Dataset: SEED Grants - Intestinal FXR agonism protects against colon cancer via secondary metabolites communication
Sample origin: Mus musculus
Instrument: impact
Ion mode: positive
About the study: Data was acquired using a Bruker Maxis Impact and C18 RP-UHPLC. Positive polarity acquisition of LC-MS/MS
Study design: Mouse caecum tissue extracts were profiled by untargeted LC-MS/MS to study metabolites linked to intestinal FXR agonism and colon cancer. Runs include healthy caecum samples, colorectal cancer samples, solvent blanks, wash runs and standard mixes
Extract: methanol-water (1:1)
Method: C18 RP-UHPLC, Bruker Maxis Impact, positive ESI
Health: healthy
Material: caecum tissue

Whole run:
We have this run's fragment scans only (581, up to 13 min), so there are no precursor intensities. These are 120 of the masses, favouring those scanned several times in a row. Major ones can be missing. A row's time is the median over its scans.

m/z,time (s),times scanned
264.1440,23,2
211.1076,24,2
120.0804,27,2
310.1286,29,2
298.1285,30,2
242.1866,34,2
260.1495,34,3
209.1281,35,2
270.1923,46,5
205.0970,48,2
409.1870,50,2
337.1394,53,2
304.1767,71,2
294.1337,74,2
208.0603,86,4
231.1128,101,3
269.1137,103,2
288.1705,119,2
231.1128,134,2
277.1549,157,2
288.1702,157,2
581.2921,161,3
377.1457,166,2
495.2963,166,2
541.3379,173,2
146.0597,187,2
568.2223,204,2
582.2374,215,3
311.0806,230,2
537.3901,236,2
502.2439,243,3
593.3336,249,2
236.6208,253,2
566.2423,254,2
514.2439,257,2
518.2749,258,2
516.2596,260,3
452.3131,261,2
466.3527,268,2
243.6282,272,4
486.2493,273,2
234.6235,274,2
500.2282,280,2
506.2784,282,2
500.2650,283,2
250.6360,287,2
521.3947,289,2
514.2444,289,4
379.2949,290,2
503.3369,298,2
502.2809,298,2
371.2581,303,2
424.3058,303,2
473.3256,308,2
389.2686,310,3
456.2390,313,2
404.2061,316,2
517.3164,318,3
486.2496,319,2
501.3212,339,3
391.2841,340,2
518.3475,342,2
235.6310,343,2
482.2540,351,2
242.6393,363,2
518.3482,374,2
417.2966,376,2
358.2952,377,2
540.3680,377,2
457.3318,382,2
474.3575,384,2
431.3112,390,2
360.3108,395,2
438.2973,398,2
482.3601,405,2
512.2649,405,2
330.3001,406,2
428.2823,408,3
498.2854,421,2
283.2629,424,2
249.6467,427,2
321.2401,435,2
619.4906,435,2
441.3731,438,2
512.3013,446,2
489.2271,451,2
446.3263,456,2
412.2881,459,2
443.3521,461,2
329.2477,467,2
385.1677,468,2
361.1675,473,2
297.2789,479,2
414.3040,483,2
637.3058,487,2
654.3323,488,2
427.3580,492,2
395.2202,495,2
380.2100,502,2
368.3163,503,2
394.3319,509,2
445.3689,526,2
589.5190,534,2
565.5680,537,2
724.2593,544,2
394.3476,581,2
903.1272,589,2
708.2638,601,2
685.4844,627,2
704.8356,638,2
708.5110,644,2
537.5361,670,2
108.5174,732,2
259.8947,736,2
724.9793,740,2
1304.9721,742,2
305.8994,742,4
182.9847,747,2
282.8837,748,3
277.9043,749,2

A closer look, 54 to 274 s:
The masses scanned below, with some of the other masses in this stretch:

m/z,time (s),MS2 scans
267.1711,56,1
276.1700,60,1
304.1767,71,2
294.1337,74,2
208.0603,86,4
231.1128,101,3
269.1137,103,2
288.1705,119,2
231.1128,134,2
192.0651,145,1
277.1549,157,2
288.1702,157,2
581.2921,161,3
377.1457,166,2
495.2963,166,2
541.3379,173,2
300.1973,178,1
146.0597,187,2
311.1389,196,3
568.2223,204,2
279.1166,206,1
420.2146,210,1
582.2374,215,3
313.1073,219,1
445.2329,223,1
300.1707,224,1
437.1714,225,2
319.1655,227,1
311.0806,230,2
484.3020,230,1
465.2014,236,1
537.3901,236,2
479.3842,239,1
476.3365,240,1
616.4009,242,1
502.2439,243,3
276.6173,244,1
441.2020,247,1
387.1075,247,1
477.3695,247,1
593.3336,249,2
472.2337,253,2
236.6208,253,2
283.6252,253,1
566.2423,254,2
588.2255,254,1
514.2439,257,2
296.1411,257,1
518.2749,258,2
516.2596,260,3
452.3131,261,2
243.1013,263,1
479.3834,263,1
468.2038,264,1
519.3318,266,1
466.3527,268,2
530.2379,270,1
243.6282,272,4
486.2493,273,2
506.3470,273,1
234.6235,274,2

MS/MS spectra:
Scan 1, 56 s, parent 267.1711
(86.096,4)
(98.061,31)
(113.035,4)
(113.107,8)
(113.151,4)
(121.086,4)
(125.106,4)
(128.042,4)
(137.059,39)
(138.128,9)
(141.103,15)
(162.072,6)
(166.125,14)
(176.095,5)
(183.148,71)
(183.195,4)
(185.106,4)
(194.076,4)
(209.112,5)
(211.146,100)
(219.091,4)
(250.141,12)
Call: Ion formula probably C14H23N2O3+. This scan alone may not settle the call. Confidence 0.87.
Fragment ions:
- 98.061: C5H8NO+ loss of C9H15NO2
- 113.107: C6H13N2+ loss of C8H10O3
- 121.086: C5H13O3+ loss of C9H10N2
- 125.106: C7H13N2+ loss of C7H10O3
- 137.059: C8H9O2+ loss of C6H14N2O
- 183.148: C10H19N2O+ loss of C4H4O2
- 185.106: C12H13N2+

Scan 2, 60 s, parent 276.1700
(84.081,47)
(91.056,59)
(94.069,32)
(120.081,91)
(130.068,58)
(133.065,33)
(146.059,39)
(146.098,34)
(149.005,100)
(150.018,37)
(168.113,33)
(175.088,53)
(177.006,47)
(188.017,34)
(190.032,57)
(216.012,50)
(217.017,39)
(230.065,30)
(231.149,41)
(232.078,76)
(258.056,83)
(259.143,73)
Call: The ion is C15H22N3O2+. This scan alone may not settle the call.

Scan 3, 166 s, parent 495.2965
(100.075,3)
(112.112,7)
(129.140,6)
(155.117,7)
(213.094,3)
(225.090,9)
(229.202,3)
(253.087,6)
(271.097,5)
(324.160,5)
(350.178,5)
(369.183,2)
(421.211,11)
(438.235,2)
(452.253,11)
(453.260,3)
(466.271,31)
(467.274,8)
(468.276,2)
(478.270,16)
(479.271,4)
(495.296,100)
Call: C28H39N4O4+; most likely C28H38N4O4 as [M+H]+. No structure assigned. Confidence 0.76.
Fragment ions:
- 100.075: C5H10NO+
- 112.112: C7H14N+
- 155.117: C8H15N2O+
- 225.090: C15H13O2+
- 229.202: C11H25N4O+
- 253.087: C19H11N+•
- 324.160: C20H22NO3+ loss of C8H17N3O
- 350.178: C25H22N2+•
- 369.183: C26H25O2+
- 421.211: C25H29N2O4+ loss of C3H10N2
- 452.253: C26H34N3O4+ loss of C2H5N
- 466.271: C27H36N3O4+ loss of CH3N
- 478.270: C28H36N3O4+ loss of NH3
- 495.296: C28H39N4O4+ (precursor)
Chance of each structure for C28H38N4O4 [M+H]+:
- O=C1CC2NCCCNCCCCN(CCCN1)C(=O)CCc1ccc(O)c(c1)Oc1ccc2cc1 (in silico) 0.17
- none of these 0.83

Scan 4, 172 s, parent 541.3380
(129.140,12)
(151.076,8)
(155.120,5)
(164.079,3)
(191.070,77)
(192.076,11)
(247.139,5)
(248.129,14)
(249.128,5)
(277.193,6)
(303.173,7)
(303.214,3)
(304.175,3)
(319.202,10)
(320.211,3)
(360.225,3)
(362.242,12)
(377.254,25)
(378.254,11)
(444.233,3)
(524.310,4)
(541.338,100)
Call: C30H45N4O5+; most likely C30H44N4O5 as [M+H]+. No structure assigned. Confidence 0.85.
Fragment ions:
- 191.070: C11H11O3+
- 247.139: C9H19N4O4+
- 248.129: C17H16N2+•
- 249.128: C18H17O+
- 303.173: C22H23O+
- 319.202: C18H27N2O3+
- 362.242: C20H32N3O3+ loss of C10H13NO2
- 377.254: C20H33N4O3+ loss of C10H12O2
- 378.254: C24H32N3O+ loss of C6H13NO4
- 524.310: C30H42N3O5+ loss of NH3
- 541.338: C30H45N4O5+ (precursor)

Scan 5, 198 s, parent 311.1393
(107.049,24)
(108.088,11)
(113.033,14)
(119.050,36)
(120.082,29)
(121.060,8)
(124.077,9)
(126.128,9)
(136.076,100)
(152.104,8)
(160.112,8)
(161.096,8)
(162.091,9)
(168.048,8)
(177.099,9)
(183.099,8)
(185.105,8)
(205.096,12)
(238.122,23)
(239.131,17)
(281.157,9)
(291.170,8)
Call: Ion formula probably C18H19N2O3+. Confidence 0.52.
Fragment ions:
- 107.049: C7H7O+
- 121.060: C3H9N2O3+ loss of C15H10
- 136.076: C8H10NO+ loss of C10H9NO2
- 160.112: C11H14N+ loss of C7H5NO3
- 161.096: C11H13O+ loss of C7H6N2O2
- 162.091: C10H12NO+ loss of C8H7NO2
- 205.096: C11H13N2O2+ loss of C7H6O
- 238.122: C16H16NO+ loss of C2H3NO2
- 239.131: C16H17NO+•
Chance of each structure for C18H18N2O3 [M+H]+:
- cyclo(L-Tyr-Phe), O=C1NC(Cc2ccc(O)cc2)C(=O)NC1Cc1ccccc1 0.23
- none of these 0.77

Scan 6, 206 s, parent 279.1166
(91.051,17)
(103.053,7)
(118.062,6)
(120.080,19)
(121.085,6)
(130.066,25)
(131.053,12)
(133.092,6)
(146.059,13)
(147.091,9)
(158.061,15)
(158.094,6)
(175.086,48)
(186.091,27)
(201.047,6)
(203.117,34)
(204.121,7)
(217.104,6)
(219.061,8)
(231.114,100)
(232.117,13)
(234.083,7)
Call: C14H19N2O2S+; most likely C14H18N2O2S as [M+H]+. No structure assigned. Confidence 0.94.
Fragment ions:
- 91.051: C2H7N2O2+ loss of C12H12S
- 120.080: C8H10N+ loss of C6H9NO2S
- 131.053: C6H11OS+ loss of C8H8N2O
- 146.059: C9H8NO+ loss of C5H11NOS
- 147.091: C9H11N2+ loss of C5H8O2S
- 158.061: C10H8NO+ loss of C4H11NOS
- 175.086: C10H11N2O+ loss of C4H8OS
- 186.091: C12H12NO+ loss of C2H7NOS
- 201.047: C11H9N2S+
- 203.117: C12H15N2O+ loss of C2H4OS
Chance of each structure for C14H18N2O2S [M+H]+:
- 3-benzyl-6-(2-methylsulfanylethyl)piperazine-2,5-dione, CSCCC1NC(=O)C(Cc2ccccc2)NC1=O (in silico) 0.21
- none of these 0.79

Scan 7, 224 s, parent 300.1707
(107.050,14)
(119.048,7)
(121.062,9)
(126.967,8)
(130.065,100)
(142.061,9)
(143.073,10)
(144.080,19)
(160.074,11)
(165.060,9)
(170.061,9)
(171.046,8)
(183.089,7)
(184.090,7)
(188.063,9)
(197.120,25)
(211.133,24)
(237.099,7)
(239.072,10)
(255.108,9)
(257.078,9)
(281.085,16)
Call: C17H22N3O2+; most likely C17H21N3O2 as [M+H]+. No structure assigned. Confidence 0.80.
Fragment ions:
- 130.065: C9H8N+ loss of C8H14N2O2
- 142.061: C5H8N3O2+ loss of C12H14
- 144.080: C10H10N+ loss of C7H12N2O2
- 197.120: C14H15N+•

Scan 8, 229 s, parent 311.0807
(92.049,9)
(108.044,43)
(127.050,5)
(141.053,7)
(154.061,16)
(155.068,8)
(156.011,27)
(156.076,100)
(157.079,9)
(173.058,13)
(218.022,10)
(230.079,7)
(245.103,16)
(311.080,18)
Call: [M+H]+ of C12H14N4O4S, probably Sulfadimethoxine, COc1cc(NS(=O)(=O)c2ccc(N)cc2)nc(OC)n1. Confidence 0.79.
Fragment ions:
- 92.049: C6H6N+
- 108.044: C6H6NO+
- 127.050: C5H7N2O2+ loss of C7H8N2O2S
- 154.061: C6H8N3O2+ loss of C6H7NO2S
- 156.011: C6H6NO2S+ loss of C6H9N3O2
- 156.076: C6H10N3O2+ loss of C6H5NO2S
- 173.058: C9H7N3O+•
- 218.022: C6H8N3O4S+ loss of C6H7N
- 245.103: C12H13N4O2+ loss of H2O2S
- 311.080: C12H15N4O4S+ (precursor)
Chance of each structure for C12H14N4O4S [M+H]+:
- Sulfadimethoxine, COc1cc(NS(=O)(=O)c2ccc(N)cc2)nc(OC)n1 0.79
- sulphamoprine, COc1cc(OC)nc(NS(=O)(=O)c2ccc(N)cc2)n1 0.09
- Sulfadoxine, COc1ncnc(NS(=O)(=O)c2ccc(N)cc2)c1OC 0.05
- none of these 0.07

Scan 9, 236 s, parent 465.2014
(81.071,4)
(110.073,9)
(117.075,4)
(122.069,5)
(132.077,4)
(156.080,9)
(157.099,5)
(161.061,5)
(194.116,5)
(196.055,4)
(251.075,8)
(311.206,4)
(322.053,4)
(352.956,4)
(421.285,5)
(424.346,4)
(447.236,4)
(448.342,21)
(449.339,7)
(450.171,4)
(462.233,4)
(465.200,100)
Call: Ion formula probably C24H30N2NaO6+. This ion alone may not settle the call.

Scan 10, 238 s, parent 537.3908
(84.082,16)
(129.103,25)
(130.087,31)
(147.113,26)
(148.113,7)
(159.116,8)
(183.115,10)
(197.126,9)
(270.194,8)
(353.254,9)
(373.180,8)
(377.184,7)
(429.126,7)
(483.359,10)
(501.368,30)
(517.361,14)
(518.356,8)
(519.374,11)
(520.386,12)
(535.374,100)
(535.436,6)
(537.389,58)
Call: Ion formula probably C30H53N2O6+.

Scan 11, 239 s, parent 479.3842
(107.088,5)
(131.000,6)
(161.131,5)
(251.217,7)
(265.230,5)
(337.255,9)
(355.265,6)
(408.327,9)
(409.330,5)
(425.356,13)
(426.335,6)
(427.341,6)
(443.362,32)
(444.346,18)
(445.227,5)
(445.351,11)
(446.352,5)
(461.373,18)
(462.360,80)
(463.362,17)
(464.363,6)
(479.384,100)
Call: Ion formula probably C28H51N2O4+. This scan alone may not settle the call.

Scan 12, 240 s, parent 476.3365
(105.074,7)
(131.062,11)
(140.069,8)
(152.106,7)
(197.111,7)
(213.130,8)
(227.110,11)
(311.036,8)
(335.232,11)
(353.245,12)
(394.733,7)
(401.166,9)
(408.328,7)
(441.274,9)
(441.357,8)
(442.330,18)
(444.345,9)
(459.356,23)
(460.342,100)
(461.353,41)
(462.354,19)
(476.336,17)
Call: Ion formula probably C28H46NO5+.

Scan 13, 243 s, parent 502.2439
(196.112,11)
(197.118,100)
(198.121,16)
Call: Ion formula probably C27H36NO8+. This scan alone may not settle the call.

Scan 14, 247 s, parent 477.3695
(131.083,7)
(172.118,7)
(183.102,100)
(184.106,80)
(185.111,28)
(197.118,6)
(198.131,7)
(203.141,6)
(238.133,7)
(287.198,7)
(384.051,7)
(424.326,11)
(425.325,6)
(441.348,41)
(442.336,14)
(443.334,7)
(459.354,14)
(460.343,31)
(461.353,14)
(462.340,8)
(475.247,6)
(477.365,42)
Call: Ion formula probably C28H49N2O4+. This scan alone may not settle the call.

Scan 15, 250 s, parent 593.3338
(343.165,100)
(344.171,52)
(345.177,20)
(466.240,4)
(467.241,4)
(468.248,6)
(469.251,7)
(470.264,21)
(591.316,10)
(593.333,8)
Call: C33H45N4O6+; most likely C33H44N4O6 as [M+H]+. No structure assigned. Confidence 0.87. Likely class: Tetrapyrroles and derivatives.
Fragment ions:
- 343.165: C19H23N2O4+
- 344.171: C19H24N2O4+•
- 468.248: C26H34N3O5+ loss of C7H11NO
- 470.264: C26H36N3O5+ loss of C7H9NO
- 593.333: C33H45N4O6+ (precursor)
Chance of each structure for C33H44N4O6 [M+H]+:
- CCC1=C(C)C(=O)NC1CC1=NC(=Cc2[nH]c(CC3NC(=O)C(CC)C3C)c(C)c2CCC(=O)O)C(CCC(=O)O)=C1C (in silico) 0.12
- CCC=C(C)C(Cc1[nH]c(C=C2N=C(CC3NC(=O)C(C)=C3CC)C(C)=C2CCC(=O)O)c(CCC(=O)O)c1C)NC=O 0.04
- none of these 0.84

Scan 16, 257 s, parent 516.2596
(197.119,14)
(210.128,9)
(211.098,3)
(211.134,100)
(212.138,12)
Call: Ion formula probably C28H38NO8+. This scan alone may not settle the call.

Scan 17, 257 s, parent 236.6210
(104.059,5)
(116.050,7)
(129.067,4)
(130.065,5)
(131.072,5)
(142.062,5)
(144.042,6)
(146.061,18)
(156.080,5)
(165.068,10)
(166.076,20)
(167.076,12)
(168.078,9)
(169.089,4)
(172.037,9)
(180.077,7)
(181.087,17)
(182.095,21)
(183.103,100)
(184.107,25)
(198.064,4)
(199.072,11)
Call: Unknown.

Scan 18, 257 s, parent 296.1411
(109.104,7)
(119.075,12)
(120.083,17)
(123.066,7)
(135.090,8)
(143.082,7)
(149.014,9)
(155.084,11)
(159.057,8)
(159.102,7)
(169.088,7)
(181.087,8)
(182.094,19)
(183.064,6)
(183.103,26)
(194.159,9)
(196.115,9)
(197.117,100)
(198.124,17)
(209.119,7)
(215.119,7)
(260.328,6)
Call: Low-mass fragments fit 155.084 C12H11+.

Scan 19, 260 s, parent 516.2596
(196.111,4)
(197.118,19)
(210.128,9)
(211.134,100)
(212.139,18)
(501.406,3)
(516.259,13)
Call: Ion formula probably C28H38NO8+. This scan alone may not settle the call.

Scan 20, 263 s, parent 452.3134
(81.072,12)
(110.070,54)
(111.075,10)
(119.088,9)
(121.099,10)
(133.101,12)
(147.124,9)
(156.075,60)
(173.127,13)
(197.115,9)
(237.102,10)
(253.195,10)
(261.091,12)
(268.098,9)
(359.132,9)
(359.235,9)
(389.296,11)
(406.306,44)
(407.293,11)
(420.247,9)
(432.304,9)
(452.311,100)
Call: The ion is C24H42N3O5+. This scan alone may not settle the call.

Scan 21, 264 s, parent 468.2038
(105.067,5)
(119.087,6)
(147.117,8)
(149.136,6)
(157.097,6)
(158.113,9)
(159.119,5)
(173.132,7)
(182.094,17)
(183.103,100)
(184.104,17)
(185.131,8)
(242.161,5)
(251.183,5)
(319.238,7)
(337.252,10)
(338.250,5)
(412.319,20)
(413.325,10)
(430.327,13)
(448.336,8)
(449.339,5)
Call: Low-mass fragments fit 173.132 C13H17+, 157.097 C7H13N2O2+, 147.117 C11H15+.

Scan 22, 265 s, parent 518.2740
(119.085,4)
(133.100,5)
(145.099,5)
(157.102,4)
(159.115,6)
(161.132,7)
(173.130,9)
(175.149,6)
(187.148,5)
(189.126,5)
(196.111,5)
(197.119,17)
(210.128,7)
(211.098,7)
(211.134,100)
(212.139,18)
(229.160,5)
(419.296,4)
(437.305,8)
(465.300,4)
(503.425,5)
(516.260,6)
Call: Ion formula probably C28H40NO8+.

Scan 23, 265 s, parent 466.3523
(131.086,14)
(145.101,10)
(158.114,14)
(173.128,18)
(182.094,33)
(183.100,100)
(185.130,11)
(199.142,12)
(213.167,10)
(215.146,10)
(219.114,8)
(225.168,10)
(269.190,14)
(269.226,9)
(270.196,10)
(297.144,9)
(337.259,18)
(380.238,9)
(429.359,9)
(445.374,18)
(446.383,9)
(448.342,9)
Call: Ion formula probably C27H48NO5+.

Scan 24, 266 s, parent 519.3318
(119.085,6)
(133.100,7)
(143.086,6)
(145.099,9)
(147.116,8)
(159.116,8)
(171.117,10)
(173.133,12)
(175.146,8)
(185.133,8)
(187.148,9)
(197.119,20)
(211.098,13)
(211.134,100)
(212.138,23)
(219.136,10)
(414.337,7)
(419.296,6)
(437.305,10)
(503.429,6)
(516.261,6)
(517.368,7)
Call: The ion is C30H47O7+. This scan alone may not settle the call.

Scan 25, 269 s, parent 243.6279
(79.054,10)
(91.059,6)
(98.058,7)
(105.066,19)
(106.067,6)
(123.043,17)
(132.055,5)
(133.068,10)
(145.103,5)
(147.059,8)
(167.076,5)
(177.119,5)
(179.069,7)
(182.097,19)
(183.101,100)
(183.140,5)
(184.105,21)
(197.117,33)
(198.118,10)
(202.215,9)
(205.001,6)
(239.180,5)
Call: No confident match or formula.

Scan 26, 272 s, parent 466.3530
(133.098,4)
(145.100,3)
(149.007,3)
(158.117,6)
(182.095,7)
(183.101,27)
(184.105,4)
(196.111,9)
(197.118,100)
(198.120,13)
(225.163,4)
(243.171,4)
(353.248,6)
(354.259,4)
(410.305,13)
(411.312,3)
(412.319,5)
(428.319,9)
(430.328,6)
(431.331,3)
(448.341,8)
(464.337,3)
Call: Ion formula probably C27H48NO5+.

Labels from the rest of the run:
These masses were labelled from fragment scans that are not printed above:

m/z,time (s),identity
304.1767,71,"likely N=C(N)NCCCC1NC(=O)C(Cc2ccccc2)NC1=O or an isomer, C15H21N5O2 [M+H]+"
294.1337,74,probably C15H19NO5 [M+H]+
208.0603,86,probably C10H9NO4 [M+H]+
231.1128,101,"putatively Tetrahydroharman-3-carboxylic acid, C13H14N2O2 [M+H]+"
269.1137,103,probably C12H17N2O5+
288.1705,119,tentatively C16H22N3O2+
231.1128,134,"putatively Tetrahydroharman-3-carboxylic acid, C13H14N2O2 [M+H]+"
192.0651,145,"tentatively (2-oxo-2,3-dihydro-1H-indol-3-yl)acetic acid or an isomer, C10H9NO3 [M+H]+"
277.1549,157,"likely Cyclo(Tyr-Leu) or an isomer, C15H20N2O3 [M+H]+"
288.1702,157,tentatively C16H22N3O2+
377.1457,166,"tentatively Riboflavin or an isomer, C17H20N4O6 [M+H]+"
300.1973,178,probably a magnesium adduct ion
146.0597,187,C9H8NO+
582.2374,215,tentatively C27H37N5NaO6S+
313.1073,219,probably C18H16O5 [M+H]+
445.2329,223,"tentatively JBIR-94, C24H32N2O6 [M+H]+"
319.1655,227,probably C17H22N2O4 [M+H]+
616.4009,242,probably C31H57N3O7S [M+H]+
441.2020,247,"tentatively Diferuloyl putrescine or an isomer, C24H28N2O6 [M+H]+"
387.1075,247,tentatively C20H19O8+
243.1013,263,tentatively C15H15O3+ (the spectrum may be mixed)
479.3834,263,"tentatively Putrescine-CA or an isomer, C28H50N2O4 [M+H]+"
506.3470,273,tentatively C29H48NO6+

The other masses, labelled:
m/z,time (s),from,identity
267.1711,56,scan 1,tentatively C14H23N2O3+
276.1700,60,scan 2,probably C15H22N3O2+
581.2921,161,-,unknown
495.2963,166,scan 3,probably C28H38N4O4 [M+H]+
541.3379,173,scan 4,probably C30H44N4O5 [M+H]+
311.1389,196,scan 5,tentatively C18H19N2O3+
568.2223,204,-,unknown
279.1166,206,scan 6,probably C14H18N2O2S [M+H]+
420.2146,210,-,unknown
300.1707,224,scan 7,probably C17H21N3O2 [M+H]+
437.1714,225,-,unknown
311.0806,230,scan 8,"likely Sulfadimethoxine, C12H14N4O4S [M+H]+, often an added standard"
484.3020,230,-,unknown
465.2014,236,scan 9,tentatively C24H30N2NaO6+
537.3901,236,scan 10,tentatively C30H53N2O6+
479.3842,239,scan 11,tentatively C28H51N2O4+
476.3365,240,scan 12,tentatively C28H46NO5+
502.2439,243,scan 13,tentatively C27H36NO8+
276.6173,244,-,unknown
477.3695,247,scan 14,tentatively C28H49N2O4+
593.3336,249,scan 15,probably C33H44N4O6 [M+H]+
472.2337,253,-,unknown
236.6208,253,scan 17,unknown
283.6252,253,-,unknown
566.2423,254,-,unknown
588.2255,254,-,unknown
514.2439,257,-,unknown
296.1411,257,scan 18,unknown
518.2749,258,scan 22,tentatively C28H40NO8+
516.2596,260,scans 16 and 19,tentatively C28H38NO8+
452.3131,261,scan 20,probably C24H42N3O5+
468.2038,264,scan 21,unknown
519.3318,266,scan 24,probably C30H47O7+
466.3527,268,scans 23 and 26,tentatively C27H48NO5+
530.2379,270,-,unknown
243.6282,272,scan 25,unknown
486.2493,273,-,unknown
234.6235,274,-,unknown